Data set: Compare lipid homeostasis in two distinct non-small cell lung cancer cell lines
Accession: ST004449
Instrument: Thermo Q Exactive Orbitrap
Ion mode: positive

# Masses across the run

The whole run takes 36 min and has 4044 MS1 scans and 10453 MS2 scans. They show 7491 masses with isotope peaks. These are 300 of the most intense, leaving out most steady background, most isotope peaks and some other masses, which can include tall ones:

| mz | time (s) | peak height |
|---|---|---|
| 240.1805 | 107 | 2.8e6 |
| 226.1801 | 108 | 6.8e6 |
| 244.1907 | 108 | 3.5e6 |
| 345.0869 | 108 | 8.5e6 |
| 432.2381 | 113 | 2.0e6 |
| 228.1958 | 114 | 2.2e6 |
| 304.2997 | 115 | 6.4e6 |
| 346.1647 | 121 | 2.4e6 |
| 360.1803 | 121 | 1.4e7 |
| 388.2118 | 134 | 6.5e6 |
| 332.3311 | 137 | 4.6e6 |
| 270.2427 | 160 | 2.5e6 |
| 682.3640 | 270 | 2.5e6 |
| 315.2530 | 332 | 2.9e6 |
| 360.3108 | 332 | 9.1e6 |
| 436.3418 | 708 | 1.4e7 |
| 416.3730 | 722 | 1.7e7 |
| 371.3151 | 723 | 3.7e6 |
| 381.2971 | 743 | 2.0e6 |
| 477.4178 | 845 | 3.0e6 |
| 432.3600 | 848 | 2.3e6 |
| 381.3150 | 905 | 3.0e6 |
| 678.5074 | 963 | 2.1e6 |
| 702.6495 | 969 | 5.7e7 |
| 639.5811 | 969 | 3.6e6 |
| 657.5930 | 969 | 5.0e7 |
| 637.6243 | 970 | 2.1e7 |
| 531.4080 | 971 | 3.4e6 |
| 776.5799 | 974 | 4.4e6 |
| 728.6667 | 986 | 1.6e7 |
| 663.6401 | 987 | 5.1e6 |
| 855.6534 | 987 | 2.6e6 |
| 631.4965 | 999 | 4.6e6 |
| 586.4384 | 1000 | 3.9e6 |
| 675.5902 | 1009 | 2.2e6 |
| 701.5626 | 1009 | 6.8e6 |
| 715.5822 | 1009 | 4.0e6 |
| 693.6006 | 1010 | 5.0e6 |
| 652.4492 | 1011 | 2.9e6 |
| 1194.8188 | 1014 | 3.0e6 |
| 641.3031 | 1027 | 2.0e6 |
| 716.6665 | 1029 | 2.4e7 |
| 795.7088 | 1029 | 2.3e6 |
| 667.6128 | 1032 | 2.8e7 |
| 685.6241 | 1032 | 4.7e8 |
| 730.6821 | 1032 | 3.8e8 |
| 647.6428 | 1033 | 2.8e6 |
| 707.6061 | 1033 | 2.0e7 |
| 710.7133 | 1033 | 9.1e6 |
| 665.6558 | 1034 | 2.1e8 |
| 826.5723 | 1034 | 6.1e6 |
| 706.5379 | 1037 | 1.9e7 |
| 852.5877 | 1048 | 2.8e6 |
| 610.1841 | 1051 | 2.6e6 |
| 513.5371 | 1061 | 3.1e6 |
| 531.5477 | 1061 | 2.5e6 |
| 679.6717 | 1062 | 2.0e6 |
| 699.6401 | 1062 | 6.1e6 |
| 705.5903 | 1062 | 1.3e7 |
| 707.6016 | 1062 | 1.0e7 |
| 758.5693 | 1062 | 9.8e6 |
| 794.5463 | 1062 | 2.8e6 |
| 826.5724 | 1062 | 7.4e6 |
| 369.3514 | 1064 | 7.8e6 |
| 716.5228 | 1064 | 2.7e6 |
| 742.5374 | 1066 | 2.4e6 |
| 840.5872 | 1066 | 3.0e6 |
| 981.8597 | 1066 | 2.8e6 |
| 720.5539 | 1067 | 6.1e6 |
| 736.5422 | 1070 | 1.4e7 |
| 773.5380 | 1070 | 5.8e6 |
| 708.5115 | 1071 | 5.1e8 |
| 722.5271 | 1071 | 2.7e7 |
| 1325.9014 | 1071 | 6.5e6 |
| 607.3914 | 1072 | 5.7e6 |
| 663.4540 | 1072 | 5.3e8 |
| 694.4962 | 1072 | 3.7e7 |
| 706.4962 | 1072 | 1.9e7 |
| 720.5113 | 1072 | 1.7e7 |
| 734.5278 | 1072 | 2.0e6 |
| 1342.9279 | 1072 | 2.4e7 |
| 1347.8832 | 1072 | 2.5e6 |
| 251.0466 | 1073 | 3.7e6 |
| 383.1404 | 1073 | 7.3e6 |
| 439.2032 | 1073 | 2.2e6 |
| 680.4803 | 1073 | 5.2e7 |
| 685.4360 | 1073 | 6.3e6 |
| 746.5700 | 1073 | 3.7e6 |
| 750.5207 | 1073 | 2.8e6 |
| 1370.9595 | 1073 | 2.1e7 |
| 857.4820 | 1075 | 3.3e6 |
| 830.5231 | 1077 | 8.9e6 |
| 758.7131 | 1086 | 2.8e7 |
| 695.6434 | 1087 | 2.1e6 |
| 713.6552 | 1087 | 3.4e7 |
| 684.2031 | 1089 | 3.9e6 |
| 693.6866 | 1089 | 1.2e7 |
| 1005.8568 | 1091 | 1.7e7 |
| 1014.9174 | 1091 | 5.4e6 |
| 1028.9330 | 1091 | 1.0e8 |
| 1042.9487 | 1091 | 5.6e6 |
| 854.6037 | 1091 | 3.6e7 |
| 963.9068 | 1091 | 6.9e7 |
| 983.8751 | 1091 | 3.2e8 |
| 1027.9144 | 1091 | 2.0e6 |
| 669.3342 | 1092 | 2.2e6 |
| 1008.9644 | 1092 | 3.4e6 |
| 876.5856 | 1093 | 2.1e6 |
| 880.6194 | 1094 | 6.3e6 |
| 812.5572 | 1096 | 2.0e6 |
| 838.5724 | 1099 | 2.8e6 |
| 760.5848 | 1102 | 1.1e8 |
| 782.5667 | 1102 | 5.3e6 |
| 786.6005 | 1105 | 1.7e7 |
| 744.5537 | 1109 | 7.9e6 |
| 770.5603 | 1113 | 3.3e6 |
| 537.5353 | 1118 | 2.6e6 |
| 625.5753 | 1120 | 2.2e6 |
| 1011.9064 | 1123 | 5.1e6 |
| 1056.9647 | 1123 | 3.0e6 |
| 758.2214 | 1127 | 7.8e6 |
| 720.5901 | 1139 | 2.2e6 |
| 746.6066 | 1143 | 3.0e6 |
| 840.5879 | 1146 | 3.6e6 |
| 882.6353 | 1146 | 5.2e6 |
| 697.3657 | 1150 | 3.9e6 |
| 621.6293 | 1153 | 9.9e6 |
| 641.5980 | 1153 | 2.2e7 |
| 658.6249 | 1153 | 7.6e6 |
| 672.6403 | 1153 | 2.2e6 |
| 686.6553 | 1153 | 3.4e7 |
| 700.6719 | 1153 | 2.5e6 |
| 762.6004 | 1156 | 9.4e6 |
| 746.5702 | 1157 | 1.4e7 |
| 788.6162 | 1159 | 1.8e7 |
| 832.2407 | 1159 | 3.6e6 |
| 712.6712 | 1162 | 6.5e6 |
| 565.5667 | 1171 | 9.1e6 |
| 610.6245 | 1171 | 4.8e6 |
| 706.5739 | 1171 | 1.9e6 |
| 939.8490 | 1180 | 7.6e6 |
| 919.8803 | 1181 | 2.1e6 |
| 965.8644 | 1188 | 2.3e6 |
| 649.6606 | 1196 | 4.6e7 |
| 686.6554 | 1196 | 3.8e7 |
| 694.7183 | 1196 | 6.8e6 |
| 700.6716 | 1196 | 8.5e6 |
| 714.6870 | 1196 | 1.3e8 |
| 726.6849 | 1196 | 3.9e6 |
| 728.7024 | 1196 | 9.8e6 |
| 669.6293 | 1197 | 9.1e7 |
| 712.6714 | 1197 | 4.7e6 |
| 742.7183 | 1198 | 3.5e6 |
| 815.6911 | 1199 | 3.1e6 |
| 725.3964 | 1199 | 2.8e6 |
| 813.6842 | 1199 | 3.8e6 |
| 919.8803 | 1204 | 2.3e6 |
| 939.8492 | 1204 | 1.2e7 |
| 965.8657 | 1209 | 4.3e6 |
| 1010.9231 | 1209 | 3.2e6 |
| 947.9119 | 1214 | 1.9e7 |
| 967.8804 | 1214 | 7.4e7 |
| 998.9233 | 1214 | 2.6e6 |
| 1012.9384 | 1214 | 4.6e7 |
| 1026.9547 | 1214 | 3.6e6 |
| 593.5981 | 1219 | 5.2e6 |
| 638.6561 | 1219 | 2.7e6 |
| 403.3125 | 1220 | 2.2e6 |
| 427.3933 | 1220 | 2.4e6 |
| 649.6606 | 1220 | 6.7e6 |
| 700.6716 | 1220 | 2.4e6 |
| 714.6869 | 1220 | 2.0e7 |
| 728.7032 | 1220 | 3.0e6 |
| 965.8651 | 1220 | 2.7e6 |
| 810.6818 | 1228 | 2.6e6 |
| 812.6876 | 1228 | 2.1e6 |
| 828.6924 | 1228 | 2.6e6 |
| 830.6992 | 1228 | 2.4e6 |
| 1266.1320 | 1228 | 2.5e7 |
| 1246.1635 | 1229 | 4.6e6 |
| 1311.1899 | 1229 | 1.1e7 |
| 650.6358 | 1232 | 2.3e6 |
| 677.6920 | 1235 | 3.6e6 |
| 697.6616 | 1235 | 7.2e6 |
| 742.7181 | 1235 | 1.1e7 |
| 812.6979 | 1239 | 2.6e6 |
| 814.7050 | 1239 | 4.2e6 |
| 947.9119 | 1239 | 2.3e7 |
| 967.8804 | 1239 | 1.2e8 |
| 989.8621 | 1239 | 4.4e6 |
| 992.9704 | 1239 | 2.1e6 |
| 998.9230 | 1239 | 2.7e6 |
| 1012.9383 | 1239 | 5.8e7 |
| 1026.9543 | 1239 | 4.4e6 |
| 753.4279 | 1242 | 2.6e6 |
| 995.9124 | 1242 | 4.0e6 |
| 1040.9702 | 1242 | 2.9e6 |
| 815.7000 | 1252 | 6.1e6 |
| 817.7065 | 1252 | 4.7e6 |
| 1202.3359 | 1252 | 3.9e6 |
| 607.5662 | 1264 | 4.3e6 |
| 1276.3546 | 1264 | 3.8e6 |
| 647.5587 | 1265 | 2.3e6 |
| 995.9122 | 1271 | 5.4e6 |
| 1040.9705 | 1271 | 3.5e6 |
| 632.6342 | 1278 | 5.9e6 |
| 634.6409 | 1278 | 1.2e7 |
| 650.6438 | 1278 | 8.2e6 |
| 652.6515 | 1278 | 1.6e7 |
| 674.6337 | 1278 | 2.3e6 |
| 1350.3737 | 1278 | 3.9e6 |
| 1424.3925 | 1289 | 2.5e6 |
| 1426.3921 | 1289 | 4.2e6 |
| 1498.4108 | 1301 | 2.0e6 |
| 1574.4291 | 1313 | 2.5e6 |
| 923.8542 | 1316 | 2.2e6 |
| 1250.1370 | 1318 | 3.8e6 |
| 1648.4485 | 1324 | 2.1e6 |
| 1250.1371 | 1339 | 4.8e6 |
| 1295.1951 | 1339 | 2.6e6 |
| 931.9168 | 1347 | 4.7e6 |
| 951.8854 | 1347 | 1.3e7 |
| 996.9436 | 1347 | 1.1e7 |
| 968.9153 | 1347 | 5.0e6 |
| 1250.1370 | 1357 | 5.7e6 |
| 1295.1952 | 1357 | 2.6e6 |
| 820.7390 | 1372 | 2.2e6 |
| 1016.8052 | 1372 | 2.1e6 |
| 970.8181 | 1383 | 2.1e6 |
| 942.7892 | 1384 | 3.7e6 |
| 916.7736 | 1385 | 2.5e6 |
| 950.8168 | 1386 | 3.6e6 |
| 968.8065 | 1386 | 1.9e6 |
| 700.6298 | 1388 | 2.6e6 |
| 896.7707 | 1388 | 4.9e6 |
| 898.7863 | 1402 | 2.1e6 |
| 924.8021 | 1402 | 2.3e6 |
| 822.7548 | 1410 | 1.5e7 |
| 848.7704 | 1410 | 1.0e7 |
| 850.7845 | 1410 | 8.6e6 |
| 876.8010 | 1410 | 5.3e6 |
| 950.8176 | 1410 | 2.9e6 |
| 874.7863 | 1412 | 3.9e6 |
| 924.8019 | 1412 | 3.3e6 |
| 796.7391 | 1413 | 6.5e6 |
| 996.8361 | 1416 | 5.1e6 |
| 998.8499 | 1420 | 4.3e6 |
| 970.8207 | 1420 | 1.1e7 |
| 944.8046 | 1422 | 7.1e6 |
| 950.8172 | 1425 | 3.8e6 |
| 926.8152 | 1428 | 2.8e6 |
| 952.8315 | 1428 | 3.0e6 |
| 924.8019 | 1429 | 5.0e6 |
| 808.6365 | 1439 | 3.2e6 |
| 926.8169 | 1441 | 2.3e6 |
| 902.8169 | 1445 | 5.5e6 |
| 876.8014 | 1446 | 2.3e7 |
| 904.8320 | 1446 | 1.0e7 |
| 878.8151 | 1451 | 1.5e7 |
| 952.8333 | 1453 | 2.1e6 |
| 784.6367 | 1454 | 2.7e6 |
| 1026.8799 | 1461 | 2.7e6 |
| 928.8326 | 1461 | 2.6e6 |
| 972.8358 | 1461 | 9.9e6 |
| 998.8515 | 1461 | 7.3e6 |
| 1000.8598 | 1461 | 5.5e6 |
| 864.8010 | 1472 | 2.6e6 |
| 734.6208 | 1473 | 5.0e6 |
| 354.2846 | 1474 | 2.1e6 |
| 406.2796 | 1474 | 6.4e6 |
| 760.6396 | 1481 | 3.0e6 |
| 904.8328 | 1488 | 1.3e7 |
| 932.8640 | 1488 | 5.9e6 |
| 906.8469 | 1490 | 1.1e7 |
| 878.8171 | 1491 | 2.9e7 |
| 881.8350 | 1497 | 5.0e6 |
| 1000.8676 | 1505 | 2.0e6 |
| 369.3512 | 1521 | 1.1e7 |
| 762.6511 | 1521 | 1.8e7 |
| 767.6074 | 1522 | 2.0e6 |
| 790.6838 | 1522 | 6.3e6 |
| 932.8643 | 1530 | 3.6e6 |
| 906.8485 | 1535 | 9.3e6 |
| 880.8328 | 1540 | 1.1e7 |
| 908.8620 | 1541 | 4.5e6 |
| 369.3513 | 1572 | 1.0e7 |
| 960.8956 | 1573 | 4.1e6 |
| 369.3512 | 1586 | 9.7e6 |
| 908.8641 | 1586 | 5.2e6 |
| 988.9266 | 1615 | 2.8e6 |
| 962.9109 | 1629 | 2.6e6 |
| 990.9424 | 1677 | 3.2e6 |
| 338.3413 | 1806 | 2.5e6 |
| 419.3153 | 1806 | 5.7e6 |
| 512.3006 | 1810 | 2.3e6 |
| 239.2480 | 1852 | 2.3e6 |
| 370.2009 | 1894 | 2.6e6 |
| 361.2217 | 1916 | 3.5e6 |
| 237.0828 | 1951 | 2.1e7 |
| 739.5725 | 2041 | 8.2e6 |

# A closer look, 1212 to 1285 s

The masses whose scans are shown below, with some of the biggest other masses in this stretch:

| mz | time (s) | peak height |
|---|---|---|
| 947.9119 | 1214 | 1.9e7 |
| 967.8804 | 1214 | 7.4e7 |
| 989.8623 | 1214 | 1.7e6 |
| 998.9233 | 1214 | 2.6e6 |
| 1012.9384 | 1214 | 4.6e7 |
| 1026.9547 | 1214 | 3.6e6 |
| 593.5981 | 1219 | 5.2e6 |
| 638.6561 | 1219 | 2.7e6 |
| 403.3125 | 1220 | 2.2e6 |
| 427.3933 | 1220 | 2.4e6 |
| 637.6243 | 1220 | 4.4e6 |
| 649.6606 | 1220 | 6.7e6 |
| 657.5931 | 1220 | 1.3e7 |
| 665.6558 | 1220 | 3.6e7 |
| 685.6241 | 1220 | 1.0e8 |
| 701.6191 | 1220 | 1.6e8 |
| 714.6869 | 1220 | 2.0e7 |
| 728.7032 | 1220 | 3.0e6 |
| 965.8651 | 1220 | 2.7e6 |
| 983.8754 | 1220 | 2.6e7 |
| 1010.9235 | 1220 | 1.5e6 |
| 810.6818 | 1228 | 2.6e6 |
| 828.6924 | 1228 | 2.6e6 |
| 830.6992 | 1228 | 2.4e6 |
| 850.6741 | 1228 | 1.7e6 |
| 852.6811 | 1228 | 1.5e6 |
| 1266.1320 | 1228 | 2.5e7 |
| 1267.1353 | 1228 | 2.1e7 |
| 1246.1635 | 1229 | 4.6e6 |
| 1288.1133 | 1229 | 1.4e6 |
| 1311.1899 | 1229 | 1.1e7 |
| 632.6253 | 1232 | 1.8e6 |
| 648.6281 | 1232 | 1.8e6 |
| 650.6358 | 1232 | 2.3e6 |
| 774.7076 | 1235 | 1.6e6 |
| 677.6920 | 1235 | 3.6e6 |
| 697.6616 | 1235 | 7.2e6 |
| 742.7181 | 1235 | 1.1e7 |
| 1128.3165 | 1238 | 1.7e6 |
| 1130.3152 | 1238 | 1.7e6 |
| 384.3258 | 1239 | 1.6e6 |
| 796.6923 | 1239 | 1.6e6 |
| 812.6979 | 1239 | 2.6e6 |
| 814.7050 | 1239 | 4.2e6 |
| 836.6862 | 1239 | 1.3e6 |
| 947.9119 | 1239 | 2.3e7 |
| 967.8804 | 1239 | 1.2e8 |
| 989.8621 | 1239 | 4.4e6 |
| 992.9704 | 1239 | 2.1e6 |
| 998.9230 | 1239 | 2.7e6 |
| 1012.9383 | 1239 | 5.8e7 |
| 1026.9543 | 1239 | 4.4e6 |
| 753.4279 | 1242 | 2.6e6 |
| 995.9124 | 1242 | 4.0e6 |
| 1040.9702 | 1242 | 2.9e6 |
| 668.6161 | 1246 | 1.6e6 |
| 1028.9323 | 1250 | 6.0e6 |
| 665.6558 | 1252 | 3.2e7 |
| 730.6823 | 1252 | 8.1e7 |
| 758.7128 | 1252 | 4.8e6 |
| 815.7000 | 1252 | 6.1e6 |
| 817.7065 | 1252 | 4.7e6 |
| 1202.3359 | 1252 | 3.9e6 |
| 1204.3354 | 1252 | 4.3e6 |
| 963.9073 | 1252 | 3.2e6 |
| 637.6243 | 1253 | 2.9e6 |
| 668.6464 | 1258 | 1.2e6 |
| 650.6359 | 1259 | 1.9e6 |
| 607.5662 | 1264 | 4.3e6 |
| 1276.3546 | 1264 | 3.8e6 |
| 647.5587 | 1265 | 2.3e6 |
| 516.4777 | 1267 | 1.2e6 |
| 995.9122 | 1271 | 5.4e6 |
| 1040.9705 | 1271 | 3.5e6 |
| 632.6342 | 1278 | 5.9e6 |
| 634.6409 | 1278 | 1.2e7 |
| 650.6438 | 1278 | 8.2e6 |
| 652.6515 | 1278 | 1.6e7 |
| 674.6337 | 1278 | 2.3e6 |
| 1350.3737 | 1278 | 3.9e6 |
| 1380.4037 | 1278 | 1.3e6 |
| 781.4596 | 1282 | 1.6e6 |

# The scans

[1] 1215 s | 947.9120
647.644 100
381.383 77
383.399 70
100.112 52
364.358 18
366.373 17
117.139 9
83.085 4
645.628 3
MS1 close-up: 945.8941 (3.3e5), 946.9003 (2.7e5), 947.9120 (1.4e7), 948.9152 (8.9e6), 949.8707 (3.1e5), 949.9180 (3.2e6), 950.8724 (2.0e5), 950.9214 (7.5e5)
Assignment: By mass alone: 117.139 C6H17N2+, 100.112 C6H14N+.

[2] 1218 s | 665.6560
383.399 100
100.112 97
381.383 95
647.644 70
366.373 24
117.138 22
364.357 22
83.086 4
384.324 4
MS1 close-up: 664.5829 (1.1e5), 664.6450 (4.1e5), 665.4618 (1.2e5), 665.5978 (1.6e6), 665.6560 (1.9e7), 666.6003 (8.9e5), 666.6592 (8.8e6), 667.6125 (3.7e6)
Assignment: Fragment formulas: 383.399 C24H51N2O+, 381.383 C24H49N2O+, 100.112 C6H14N+. C42H85N2O3+; most likely C42H84N2O3 as [M+H]+. No structure assigned. (p = 0.99). Likely class: Fatty Acyls.
Chance of each structure for C42H84N2O3 [M+H]+:
  CCCCCCCCCCCCCCCCCC(=O)NCCCCCCNC(=O)CCCCCCCCCCC(O)CCCCCC (in silico): 18%
  CCCCCCCCCCCCCCCCCC(=O)NCCCCCCNC(=O)CC(O)CCCCCCCCCCCCCCC (in silico): 3%
  none of these: 79%

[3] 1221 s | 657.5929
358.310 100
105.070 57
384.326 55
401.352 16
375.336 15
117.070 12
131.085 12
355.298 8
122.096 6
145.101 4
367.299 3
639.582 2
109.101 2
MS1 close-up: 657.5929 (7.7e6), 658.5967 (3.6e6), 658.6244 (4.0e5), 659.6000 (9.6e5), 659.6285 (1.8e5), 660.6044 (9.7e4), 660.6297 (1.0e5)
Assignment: Tentative composition C42H77N2O3+. (p = 0.65)

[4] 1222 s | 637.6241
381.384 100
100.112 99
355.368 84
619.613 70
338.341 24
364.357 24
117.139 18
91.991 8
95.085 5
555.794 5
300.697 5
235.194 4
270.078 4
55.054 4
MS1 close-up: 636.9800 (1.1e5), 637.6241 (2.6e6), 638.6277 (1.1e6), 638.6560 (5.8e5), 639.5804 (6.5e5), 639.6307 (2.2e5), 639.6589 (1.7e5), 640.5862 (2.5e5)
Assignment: C40H81N2O3+; most likely C40H80N2O3 as [M+H]+. No structure assigned. (p = 0.98) Likely class: Fatty Acyls.

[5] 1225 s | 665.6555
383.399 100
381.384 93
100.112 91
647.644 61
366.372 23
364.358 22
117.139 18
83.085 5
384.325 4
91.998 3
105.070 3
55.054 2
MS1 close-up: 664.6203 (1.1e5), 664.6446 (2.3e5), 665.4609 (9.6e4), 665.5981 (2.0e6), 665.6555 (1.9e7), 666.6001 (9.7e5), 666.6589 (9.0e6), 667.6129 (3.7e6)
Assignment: C42H85N2O3+; most likely C42H84N2O3 as [M+H]+. No structure assigned. (p = 0.99). Likely class: Fatty Acyls.
Chance of each structure for C42H84N2O3 [M+H]+:
  CCCCCCCCCCCCCCCCCC(=O)NCCCCCCNC(=O)CCCCCCCCCCC(O)CCCCCC (in silico): 18%
  CCCCCCCCCCCCCCCCCC(=O)NCCCCCCNC(=O)CC(O)CCCCCCCCCCCCCCC (in silico): 3%
  none of these: 79%

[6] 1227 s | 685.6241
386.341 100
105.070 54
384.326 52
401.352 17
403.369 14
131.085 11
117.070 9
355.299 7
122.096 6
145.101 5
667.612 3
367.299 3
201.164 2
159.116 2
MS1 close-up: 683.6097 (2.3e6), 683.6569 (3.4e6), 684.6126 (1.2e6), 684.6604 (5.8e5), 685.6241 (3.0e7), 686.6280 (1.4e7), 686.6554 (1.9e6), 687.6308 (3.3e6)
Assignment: Tentative composition C44H81N2O3+. (p = 0.67).
Chance of each structure for C44H80N2O3 [M+H]+:
  CCCCCCCCCCCCCCCCCC(=O)NCc1cccc(CNC(=O)CCCCCCCCCCC(O)CCCCCC)c1: 15%
  CCCCCCCCCCCCCCCCCC(=O)NCc1ccc(CNC(=O)CCCCCCCCCCC(O)CCCCCC)cc1 (in silico): 4%
  none of these: 81%

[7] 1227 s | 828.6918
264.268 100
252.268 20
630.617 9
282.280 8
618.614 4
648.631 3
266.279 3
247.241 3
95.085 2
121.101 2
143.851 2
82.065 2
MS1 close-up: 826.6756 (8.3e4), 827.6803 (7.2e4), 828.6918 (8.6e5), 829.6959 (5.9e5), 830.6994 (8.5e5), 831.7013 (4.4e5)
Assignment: [M+H]+ of HexCer 42:1;O3, C48H93NO9. (p = 0.95)

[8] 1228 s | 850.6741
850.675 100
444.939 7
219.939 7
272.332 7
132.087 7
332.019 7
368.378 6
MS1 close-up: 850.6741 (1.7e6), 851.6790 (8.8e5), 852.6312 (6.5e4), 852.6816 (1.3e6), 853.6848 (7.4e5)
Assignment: Comes out with scan 7, and the two masses fit one molecule, C48H93NO9, as [M+H]+ there and [M+Na]+ here. That would make the ion C48H93NNaO9+.

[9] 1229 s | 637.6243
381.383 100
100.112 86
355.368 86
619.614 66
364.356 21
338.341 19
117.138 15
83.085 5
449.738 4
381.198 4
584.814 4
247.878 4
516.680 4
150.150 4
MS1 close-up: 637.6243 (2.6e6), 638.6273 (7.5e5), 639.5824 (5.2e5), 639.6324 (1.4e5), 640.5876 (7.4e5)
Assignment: Assigned ions: 381.383 C24H49N2O+, 355.368 C22H47N2O+, 100.112 C6H14N+. C40H81N2O3+; most likely C40H80N2O3 as [M+H]+. No structure assigned. (p = 0.98)

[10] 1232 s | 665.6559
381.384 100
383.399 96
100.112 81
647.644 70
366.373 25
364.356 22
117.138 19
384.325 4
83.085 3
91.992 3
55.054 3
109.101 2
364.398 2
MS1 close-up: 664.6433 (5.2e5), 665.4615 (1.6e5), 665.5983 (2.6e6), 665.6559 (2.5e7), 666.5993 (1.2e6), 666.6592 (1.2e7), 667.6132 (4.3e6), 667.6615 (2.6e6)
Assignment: Peaks explained: 647.644 C42H83N2O2+, 383.399 C24H51N2O+, 381.384 C24H49N2O+, 100.112 C6H14N+. C42H85N2O3+; most likely C42H84N2O3 as [M+H]+. No structure assigned. (p = 0.99). Likely class: Fatty Acyls.
Chance of each structure for C42H84N2O3 [M+H]+:
  CCCCCCCCCCCCCCCCCC(=O)NCCCCCCNC(=O)CCCCCCCCCCC(O)CCCCCC (in silico): 18%
  CCCCCCCCCCCCCCCCCC(=O)NCCCCCCNC(=O)CC(O)CCCCCCCCCCCCCCC (in silico): 3%
  none of these: 79%

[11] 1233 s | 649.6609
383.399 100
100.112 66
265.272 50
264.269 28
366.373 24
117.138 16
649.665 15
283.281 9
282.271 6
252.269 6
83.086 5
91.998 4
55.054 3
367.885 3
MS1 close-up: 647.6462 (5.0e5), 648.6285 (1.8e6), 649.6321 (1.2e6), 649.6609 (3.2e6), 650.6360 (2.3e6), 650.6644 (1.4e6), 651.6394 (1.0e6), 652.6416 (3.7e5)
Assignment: [M+H]+ of C42H84N2O2; a weak lead is N-[6-(octadecanoylamino)hexyl]octadecanamide, CCCCCCCCCCCCCCCCCC(=O)NCCCCCCNC(=O)CCCCCCCCCCCCCCCCC or something close to it. (p = 0.51).
Chance of each structure for C42H84N2O2 [M+H]+:
  N-[6-(octadecanoylamino)hexyl]octadecanamide, CCCCCCCCCCCCCCCCCC(=O)NCCCCCCNC(=O)CCCCCCCCCCCCCCCCC: 40%
  none of these: 60%

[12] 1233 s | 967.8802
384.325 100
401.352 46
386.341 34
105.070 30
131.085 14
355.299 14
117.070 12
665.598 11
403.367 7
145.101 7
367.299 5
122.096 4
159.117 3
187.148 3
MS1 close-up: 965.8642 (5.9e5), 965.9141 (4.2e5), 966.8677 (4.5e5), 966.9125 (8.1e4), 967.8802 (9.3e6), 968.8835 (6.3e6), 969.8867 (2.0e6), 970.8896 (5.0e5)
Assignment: By mass alone: 145.101 C11H13+, 131.085 C10H11+, 117.070 C9H9+, 105.070 C8H9+.

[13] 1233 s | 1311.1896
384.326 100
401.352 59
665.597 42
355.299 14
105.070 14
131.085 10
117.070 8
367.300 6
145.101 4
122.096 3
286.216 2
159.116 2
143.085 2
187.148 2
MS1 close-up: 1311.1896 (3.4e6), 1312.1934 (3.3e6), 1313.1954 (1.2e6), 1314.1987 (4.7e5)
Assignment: By mass alone: 131.085 C10H11+, 117.070 C9H9+, 105.070 C8H9+.

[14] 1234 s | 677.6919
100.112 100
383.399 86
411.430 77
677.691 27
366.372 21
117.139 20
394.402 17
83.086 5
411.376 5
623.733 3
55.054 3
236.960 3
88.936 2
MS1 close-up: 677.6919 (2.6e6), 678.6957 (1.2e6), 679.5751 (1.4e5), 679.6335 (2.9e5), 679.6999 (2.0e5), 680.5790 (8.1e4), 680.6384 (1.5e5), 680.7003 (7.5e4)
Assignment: C44H89N2O2+; most likely C44H88N2O2 as [M+H]+. No structure assigned. (p = 0.91). Likely class: Fatty Acyls.
Chance of each structure for C44H88N2O2 [M+H]+:
  CCCCCCCCCCCCCCCCCCCC(=O)NCCCCCCNC(=O)CCCCCCCCCCCCCCCCC (in silico): 16%
  none of these: 84%

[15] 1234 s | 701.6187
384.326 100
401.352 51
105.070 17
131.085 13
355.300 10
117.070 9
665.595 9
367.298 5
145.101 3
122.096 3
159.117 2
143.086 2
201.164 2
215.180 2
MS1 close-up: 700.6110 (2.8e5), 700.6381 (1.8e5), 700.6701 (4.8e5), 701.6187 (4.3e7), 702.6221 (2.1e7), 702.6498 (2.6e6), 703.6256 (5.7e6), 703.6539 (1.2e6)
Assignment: [M+H]+ of C44H80N2O4; a weak lead is CCCCCCC(O)CCCCCCCCCCC(=O)NCc1cccc(CNC(=O)CCCCCCCCCCC(O)CCCCCC)c1 or something close to it. (p = 0.54) Likely class: Fatty Acyls.

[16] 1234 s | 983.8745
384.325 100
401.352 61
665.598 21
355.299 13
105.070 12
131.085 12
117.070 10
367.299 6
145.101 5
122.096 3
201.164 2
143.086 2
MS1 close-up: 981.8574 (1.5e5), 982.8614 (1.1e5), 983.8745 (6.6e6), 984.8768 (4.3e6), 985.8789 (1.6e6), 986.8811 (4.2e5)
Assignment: By mass alone: 145.101 C11H13+, 131.085 C10H11+, 117.070 C9H9+, 105.070 C8H9+.

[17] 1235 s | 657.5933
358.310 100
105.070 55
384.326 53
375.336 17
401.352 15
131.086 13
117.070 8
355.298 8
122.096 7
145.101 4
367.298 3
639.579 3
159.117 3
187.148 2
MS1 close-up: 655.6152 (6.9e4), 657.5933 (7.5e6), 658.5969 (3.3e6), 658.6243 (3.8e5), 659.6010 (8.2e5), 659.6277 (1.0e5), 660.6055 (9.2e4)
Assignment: Tentative composition C42H77N2O3+. (p = 0.65)

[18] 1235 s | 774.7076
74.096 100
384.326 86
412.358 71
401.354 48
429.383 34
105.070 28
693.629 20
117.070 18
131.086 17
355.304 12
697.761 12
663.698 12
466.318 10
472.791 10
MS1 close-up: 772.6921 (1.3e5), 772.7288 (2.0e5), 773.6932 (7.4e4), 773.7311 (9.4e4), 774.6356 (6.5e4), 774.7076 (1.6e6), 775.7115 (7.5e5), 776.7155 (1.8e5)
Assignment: By mass alone: 131.086 C10H11+, 117.070 C9H9+, 105.070 C8H9+, 74.096 C4H12N+.

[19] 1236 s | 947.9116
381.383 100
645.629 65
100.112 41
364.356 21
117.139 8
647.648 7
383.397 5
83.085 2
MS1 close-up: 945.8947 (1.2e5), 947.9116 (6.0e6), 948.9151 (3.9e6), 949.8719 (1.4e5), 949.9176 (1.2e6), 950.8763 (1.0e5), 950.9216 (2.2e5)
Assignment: By mass alone: 117.139 C6H17N2+, 100.112 C6H14N+.

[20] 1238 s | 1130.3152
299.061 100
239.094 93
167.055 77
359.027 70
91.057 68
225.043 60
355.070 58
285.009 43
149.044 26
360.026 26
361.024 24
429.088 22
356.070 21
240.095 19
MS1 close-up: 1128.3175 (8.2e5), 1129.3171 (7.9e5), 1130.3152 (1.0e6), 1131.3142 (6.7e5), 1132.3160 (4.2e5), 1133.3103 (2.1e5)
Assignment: Likely siloxane background ion. (p = 0.95)

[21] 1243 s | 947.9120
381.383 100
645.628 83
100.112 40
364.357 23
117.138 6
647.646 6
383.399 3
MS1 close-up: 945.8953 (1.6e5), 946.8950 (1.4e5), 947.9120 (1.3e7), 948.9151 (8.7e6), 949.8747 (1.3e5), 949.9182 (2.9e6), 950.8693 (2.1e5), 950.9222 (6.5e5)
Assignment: By mass alone: 117.138 C6H17N2+, 100.112 C6H14N+.

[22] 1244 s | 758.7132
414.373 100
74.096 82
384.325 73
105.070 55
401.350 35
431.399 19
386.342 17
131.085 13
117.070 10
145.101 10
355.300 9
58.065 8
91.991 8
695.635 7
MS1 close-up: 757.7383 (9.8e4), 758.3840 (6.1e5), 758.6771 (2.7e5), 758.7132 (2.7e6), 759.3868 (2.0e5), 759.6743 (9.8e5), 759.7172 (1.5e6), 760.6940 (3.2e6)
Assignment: By mass alone: 145.101 C11H13+, 131.085 C10H11+, 117.070 C9H9+, 105.070 C8H9+, 74.096 C4H12N+. Candidate ion formulas, none certain: C46H97NO4P+, score 0.12.

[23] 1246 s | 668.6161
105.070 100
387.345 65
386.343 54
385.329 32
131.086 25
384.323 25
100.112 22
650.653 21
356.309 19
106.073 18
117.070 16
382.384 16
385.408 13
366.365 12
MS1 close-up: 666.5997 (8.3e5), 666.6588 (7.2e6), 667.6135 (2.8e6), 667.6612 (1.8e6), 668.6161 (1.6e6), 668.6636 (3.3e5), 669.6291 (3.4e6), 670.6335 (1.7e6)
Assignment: By mass alone: 131.086 C10H11+, 117.070 C9H9+, 105.070 C8H9+, 100.112 C6H14N+.

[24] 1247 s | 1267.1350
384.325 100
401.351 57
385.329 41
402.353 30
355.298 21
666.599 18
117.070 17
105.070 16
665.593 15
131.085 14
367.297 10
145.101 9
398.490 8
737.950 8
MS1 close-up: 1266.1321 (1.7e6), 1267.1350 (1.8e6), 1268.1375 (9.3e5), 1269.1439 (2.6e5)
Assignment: By mass alone: 145.101 C11H13+, 131.085 C10H11+, 117.070 C9H9+, 105.070 C8H9+.

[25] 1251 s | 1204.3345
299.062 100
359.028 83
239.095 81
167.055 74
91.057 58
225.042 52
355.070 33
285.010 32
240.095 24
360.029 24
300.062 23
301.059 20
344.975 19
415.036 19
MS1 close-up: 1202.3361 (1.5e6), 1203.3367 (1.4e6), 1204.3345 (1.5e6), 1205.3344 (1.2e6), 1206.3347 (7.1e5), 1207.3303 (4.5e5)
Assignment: Likely siloxane background ion. (p = 0.95)

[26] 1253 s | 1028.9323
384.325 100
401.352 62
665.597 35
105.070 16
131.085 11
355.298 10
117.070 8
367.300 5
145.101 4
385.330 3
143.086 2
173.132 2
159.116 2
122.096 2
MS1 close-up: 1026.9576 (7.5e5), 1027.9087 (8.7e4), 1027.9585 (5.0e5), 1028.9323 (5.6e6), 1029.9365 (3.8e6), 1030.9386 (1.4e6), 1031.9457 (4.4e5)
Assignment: By mass alone: 131.085 C10H11+, 117.070 C9H9+, 105.070 C8H9+.

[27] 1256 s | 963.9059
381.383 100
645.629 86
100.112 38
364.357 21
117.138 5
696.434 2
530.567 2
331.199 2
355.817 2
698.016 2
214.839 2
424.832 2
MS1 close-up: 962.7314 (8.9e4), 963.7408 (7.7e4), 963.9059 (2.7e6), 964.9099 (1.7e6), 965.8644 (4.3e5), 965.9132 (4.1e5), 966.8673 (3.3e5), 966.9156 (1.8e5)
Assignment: By mass alone: 117.138 C6H17N2+, 100.112 C6H14N+.

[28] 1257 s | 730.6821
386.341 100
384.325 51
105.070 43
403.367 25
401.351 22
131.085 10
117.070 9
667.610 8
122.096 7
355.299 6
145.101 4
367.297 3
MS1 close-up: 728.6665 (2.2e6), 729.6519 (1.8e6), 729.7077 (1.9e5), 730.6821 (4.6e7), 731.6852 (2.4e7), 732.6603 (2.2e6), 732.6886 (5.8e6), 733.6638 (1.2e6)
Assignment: By mass alone: 131.085 C10H11+, 122.096 C8H12N+, 117.070 C9H9+, 105.070 C8H9+. Candidate ion formulas, none certain: C46H88N3O3+, score 0.36.

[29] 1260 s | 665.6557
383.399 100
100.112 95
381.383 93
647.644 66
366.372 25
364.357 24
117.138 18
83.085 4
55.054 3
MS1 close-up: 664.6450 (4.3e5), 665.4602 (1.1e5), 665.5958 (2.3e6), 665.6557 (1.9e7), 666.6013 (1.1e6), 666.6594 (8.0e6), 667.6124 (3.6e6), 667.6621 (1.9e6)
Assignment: Fragment formulas: 383.399 C24H51N2O+, 100.112 C6H14N+. C42H85N2O3+; most likely C42H84N2O3 as [M+H]+. No structure assigned. (p = 0.99). Likely class: Fatty Acyls.
Chance of each structure for C42H84N2O3 [M+H]+:
  CCCCCCCCCCCCCCCCCC(=O)NCCCCCCNC(=O)CCCCCCCCCCC(O)CCCCCC (in silico): 18%
  CCCCCCCCCCCCCCCCCC(=O)NCCCCCCNC(=O)CC(O)CCCCCCCCCCCCCCC (in silico): 3%
  none of these: 79%

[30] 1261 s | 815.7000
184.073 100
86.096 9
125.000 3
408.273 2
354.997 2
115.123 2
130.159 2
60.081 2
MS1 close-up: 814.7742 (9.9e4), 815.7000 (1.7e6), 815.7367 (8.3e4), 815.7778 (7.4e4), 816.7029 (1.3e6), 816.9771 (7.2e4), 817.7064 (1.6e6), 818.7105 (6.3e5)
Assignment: Lipid: SM 42:1;O2 (C47H95N2O6P, [M+H]+). Only the total of carbons and double bonds is known.

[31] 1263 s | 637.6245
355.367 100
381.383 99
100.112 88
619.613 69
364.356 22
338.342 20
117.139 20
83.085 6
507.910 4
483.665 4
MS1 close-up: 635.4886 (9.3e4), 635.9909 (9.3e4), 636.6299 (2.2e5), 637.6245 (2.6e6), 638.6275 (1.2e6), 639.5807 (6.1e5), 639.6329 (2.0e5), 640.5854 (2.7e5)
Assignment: C40H81N2O3+; most likely C40H80N2O3 as [M+H]+. No structure assigned. (p = 0.98) Likely class: Fatty Acyls.

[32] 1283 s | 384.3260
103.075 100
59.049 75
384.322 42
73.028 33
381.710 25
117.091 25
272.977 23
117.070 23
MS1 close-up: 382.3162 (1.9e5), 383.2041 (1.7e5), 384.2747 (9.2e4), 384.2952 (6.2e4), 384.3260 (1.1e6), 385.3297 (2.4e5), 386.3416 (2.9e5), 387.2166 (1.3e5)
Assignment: By mass alone: 117.091 C6H13O2+, 117.070 C9H9+, 103.075 C5H11O2+, 73.028 C3H5O2+, 59.049 C3H7O+.

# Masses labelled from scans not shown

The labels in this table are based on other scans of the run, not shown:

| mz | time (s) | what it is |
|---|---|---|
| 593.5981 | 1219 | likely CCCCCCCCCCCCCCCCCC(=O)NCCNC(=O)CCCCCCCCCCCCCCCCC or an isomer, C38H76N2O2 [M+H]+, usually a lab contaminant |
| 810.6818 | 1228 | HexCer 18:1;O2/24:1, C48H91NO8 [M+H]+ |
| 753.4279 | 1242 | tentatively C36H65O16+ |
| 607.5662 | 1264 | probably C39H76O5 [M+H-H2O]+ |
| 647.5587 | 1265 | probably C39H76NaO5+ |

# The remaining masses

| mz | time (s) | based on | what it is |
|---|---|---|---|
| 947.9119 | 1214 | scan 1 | not assigned |
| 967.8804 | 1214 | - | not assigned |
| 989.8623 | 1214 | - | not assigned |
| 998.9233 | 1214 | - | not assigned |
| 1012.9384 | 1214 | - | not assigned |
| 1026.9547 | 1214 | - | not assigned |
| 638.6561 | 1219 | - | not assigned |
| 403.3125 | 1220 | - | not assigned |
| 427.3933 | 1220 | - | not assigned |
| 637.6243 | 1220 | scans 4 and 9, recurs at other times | probably C40H80N2O3 [M+H]+ (perhaps background, or a peak's tail) |
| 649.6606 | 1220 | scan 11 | tentatively N-[6-(octadecanoylamino)hexyl]octadecanamide or an isomer, C42H84N2O2 [M+H]+, usually a lab contaminant |
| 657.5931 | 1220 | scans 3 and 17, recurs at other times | tentatively C42H77N2O3+ (perhaps background, or a peak's tail) |
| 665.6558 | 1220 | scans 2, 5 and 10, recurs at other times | probably C42H84N2O3 [M+H]+ (perhaps background, or a peak's tail) |
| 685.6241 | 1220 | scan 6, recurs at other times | tentatively C44H81N2O3+ (perhaps background, or a peak's tail) |
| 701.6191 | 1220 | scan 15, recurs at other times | tentatively CCCCCCC(O)CCCCCCCCCCC(=O)NCc1cccc(CNC(=O)CCCCCCCCCCC(O)CCCCCC)c1 or an isomer, C44H80N2O4 [M+H]+, usually a lab contaminant (perhaps background, or a peak's tail) |
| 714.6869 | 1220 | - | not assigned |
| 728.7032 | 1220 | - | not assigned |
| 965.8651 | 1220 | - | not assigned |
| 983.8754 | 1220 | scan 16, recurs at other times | not assigned (perhaps background, or a peak's tail) |
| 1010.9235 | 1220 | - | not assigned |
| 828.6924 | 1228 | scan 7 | HexCer 42:1;O3, C48H93NO9 [M+H]+ |
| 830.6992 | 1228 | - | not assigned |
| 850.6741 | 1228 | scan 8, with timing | probably [M+Na]+ of the molecule that gives 828.6924 (HexCer 42:1;O3) |
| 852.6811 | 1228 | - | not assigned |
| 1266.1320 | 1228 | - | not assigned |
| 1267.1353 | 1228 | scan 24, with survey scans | probably an isotope peak of 1266.1320 |
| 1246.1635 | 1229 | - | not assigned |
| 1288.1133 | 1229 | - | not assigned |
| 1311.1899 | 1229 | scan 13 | not assigned |
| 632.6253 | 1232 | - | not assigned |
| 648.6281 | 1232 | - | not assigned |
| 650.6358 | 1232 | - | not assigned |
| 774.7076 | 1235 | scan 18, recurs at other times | not assigned (perhaps background, or a peak's tail) |
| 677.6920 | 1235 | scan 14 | probably C44H88N2O2 [M+H]+ |
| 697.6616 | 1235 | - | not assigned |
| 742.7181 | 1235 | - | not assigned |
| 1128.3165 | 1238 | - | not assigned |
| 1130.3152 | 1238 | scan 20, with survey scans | probably an isotope peak of 1128.3165 |
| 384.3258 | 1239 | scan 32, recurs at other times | not assigned (perhaps background, or a peak's tail) |
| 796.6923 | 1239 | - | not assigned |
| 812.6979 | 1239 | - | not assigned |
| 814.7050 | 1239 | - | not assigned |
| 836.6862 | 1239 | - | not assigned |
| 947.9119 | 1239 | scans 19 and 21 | not assigned |
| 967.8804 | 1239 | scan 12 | not assigned |
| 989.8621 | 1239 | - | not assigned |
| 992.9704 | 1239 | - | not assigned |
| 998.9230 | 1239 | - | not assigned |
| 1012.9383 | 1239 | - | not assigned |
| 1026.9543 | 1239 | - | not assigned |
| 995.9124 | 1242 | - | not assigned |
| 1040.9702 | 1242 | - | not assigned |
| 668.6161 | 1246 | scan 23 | not assigned |
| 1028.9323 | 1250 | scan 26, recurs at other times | not assigned (perhaps background, or a peak's tail) |
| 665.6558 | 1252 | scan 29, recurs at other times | probably C42H84N2O3 [M+H]+ (perhaps background, or a peak's tail) |
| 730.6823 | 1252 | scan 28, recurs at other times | not assigned (perhaps background, or a peak's tail) |
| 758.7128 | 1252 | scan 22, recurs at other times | not assigned (perhaps background, or a peak's tail) |
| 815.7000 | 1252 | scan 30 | SM 42:1;O2, C47H95N2O6P [M+H]+ |
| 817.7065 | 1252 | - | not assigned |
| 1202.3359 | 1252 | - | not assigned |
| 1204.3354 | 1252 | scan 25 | probably a siloxane background ion |
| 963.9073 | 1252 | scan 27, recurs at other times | not assigned (perhaps background, or a peak's tail) |
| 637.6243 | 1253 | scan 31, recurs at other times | probably C40H80N2O3 [M+H]+ (perhaps background, or a peak's tail) |
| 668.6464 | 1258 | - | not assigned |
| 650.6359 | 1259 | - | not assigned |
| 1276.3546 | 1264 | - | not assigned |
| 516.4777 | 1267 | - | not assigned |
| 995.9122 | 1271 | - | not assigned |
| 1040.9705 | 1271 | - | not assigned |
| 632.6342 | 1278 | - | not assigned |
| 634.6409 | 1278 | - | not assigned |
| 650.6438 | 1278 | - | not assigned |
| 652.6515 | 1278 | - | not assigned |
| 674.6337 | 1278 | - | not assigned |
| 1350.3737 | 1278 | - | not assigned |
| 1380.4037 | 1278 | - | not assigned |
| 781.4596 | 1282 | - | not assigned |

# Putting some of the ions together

- At 1228 s, 2 masses probably come from one molecule, HexCer 42:1;O3 (C48H93NO9): 828.6924 [M+H]+ and 850.6741 [M+Na]+.